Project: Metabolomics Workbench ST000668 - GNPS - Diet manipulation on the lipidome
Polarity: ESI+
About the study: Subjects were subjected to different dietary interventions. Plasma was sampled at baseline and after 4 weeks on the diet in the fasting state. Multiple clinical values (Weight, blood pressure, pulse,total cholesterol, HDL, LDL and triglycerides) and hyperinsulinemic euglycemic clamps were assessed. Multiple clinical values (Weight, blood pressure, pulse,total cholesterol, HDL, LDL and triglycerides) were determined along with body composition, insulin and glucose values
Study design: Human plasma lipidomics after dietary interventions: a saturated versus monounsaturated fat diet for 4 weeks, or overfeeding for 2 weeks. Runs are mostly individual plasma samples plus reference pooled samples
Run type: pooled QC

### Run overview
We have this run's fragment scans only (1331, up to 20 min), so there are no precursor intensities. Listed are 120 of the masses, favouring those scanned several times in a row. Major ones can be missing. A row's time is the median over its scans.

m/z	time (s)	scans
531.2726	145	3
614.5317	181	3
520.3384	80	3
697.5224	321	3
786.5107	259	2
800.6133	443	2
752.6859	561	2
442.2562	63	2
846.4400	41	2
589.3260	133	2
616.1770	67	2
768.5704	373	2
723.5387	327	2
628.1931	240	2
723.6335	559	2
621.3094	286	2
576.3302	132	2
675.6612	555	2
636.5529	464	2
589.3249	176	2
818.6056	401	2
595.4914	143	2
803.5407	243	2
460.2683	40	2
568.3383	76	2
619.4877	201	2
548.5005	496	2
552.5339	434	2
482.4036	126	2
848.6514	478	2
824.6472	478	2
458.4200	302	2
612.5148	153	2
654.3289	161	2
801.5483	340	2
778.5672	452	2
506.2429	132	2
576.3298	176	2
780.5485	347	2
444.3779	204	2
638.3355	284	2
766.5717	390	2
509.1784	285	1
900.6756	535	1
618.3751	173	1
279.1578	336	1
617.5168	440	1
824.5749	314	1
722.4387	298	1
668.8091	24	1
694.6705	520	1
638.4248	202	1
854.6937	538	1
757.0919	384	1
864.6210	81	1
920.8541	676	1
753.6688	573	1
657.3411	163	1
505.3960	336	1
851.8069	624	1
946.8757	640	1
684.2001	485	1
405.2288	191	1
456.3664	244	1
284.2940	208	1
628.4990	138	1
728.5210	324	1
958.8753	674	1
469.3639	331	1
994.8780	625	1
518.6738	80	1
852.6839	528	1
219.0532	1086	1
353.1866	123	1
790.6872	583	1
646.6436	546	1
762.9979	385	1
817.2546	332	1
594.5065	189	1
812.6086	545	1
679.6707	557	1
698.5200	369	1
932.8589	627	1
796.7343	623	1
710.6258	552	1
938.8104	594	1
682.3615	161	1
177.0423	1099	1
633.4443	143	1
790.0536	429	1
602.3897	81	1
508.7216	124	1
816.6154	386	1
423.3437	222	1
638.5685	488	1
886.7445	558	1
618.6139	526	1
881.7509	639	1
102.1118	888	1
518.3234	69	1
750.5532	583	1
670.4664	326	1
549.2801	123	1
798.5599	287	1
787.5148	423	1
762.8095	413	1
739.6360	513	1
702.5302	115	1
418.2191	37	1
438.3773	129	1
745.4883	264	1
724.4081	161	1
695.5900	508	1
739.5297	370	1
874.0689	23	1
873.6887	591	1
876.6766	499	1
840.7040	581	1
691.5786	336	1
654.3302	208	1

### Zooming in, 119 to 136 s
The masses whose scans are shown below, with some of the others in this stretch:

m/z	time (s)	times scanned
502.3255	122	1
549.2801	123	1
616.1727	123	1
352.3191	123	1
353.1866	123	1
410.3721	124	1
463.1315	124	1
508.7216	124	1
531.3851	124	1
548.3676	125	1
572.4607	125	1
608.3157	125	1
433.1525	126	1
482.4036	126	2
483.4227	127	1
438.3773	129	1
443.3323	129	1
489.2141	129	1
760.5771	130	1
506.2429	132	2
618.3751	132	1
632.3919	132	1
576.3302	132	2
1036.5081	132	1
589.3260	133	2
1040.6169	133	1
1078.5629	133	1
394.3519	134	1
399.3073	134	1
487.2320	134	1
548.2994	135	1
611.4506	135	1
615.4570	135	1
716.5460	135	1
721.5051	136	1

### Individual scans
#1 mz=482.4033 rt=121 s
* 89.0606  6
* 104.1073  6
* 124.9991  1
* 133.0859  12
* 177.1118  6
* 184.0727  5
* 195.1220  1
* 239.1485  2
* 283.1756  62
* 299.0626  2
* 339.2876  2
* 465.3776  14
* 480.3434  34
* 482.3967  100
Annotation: Precursor loses NH3 to 465.3776. By mass alone: 104.1073 C5H14NO+, 89.0606 C4H9O2+. No confident formula. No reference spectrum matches.

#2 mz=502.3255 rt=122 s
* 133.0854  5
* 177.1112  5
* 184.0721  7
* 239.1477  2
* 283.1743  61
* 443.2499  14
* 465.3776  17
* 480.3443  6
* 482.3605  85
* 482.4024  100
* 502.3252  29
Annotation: The ion is C24H50NNaO6P+. Another ion of the same compound would help confirm this. Some main peaks are unassigned, so the spectrum may be mixed.

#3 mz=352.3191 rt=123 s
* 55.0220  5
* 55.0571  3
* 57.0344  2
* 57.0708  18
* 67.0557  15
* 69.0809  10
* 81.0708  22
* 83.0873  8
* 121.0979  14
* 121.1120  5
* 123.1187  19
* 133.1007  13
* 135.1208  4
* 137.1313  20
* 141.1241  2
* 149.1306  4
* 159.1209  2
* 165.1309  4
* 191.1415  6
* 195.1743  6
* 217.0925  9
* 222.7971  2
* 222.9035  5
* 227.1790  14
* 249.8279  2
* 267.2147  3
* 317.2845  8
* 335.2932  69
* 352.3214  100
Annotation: Assigned ions: 335.2932 C22H39O2+, 317.2845 C22H37O+, 137.1313 C10H17+, 133.1007 C10H13+, 81.0708 C6H9+, 57.0708 C4H9+. The ion is C22H42NO2+. (p = 0.98)

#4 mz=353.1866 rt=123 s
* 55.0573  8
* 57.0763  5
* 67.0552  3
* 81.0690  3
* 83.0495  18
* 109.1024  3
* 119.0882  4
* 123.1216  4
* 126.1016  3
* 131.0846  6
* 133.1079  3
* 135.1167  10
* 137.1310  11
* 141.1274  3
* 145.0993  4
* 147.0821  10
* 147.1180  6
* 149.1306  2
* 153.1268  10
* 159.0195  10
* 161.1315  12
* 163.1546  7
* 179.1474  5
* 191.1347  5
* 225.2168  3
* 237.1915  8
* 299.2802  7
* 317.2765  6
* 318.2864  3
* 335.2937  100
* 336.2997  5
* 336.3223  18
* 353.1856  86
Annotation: Ion formula probably C21H25N2O3+. This scan alone may not settle the call.

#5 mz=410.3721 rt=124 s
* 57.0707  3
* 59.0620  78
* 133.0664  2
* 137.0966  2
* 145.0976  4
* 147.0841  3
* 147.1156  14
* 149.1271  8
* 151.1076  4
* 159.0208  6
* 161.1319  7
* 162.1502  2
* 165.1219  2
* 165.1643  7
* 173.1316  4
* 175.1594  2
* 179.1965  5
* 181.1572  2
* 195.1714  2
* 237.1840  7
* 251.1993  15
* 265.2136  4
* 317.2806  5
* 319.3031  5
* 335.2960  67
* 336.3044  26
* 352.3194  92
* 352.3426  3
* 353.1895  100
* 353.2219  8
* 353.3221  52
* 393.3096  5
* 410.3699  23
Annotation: By mass alone: 165.1643 C12H21+, 161.1319 C12H17+. No confident formula. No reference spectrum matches.

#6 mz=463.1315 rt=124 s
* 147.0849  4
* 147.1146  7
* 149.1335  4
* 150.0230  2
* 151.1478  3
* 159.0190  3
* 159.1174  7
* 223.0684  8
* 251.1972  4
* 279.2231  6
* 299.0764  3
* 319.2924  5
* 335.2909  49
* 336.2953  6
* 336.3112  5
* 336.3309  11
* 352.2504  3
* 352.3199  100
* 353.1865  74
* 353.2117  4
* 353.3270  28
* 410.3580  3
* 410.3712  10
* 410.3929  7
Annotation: Ion formula probably C23H22F3N2O3S+. This scan alone may not settle the call. Some main peaks are unassigned, so the spectrum may be mixed.

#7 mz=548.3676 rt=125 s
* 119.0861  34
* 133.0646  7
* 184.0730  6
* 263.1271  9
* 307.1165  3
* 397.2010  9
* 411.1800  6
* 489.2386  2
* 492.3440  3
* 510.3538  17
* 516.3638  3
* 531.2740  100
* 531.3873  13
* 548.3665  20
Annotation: Assigned product ions: 510.3538 C25H53NO7P+, 263.1271 C15H19O4+, 119.0861 C9H11+. The ion is C28H55NO7P+. Some main peaks are unassigned, so the spectrum may be mixed.

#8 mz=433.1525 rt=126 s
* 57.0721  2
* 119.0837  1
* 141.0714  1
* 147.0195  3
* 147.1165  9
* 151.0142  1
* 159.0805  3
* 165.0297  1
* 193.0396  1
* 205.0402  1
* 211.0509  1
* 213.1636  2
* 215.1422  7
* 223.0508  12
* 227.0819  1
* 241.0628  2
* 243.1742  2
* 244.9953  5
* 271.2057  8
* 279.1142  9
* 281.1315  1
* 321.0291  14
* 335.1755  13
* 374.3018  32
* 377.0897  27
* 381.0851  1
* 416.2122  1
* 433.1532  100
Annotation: Precursor loses C4H8 to 377.0897, H3PO4 to 335.1755. By mass alone: 147.1165 C11H15+. No confident formula. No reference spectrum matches.

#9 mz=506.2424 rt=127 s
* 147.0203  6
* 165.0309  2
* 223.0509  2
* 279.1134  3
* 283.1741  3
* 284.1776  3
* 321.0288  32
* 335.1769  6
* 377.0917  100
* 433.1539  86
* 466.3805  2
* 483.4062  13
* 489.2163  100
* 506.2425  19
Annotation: Precursor loses NH3 to 489.2163. Assigned ions: 489.2163 C23H39O7P2+, 433.1539 C19H31O7P2+, 377.0917 C15H23O7P2+, 321.0288 C11H15O7P2+, 147.0203 C5H8O3P+. Ion C23H42NO7P2+, likely [M+NH4]+ of C23H38O7P2; structure open. (p = 0.81).
Possible structures for C23H38O7P2 [M+NH4]+ (probability):
  CC(C)(C)c1cc(C(C)(C)C)c(OP2OCC3(CO2)COP(=O)(O)OC3)c(C(C)(C)C)c1 (in silico): 18%
  not listed: 82%

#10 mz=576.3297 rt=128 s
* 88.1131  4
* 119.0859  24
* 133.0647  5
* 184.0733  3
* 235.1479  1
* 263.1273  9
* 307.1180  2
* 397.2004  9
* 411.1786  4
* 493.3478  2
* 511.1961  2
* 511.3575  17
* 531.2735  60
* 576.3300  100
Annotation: Precursor loses C2H7N to 531.2735. By mass alone: 119.0859 C9H11+, 88.1131 C5H14N+. No confident formula. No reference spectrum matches.

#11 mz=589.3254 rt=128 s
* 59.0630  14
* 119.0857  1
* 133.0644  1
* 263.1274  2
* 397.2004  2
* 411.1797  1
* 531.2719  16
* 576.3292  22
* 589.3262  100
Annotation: Ion formula probably C35H45N2O6+. Another ion of the same compound would help confirm this.

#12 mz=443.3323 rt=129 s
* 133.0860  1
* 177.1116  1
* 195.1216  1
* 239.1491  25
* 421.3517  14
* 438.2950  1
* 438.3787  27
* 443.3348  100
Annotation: The ion is C23H48NaO6+. Another ion of the same compound would help confirm this.

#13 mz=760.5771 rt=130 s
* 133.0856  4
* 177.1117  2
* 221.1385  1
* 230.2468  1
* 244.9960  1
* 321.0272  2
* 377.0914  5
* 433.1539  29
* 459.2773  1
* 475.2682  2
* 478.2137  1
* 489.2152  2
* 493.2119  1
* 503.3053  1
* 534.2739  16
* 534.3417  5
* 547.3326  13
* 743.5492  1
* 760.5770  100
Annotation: Peaks explained: 743.5492 C38H79O13+, 547.3326 C24H51O13+, 177.1117 C8H17O4+, 133.0856 C6H13O3+. Ion formula probably C38H82NO13+.

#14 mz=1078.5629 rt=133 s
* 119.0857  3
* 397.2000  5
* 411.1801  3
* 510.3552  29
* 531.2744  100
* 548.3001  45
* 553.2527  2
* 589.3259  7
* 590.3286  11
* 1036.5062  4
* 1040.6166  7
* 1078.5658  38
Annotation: Ion formula probably C66H80NO12+. Another ion of the same compound would help confirm this. Some main peaks are unassigned, so the spectrum may be mixed.

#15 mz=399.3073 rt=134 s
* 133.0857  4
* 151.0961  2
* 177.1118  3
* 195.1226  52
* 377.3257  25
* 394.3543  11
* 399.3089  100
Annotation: Ion formula probably C21H44NaO5+. This scan alone may not settle the call. (p = 0.74)

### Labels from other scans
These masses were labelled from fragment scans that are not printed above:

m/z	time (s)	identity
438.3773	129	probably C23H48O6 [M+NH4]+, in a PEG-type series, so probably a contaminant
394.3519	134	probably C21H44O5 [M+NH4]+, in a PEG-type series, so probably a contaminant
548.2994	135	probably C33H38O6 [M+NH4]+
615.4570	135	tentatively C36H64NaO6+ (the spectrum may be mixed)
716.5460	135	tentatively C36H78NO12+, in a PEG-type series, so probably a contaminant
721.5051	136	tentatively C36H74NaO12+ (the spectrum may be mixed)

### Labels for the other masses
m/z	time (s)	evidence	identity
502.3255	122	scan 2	probably C24H50NNaO6P+ (the spectrum may be mixed)
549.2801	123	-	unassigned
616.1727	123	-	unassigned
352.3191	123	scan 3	C22H42NO2+
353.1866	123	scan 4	tentatively C21H25N2O3+
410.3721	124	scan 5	unassigned
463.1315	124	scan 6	tentatively C23H22F3N2O3S+ (the spectrum may be mixed)
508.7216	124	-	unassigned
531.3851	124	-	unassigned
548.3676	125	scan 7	probably C28H55NO7P+ (the spectrum may be mixed)
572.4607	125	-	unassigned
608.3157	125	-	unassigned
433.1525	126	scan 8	unassigned
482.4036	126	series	likely a PEG-type polymer or detergent, one of a series with steps of C2H4O
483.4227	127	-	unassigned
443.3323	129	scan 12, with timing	probably [M+Na]+ of the molecule that gives 438.3773 (C23H48O6), in a PEG-type series, so probably a contaminant
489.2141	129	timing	probably [M+H]+ of the molecule that gives 506.2429 (C23H38O7P2)
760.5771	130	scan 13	tentatively C38H82NO13+, in a PEG-type series, so probably a contaminant
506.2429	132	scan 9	probably C23H38O7P2 [M+NH4]+
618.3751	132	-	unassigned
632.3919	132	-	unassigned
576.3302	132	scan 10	unassigned
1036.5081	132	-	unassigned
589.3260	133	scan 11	tentatively C35H45N2O6+
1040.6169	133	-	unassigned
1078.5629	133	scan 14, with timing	probably [2M+NH4]+ of the molecule that gives 548.2994 (C33H38O6)
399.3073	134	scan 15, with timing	probably [M+Na]+ of the molecule that gives 394.3519 (C21H44O5), in a PEG-type series, so probably a contaminant
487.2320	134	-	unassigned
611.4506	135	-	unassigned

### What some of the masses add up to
- At 129 s, 2 masses probably come from one molecule, C23H48O6, in a PEG-type series, so probably a contaminant: 438.3773 [M+NH4]+ and 443.3323 [M+Na]+.
- At 132 s, 2 masses probably come from one molecule, C23H38O7P2: 506.2429 [M+NH4]+ and 489.2141 [M+H]+.
- At 134 s, 2 masses probably come from one molecule, C21H44O5, in a PEG-type series, so probably a contaminant: 394.3519 [M+NH4]+ and 399.3073 [M+Na]+.
- At 135 s, 2 masses probably come from one molecule, C33H38O6: 548.2994 [M+NH4]+ and 1078.5629 [2M+NH4]+.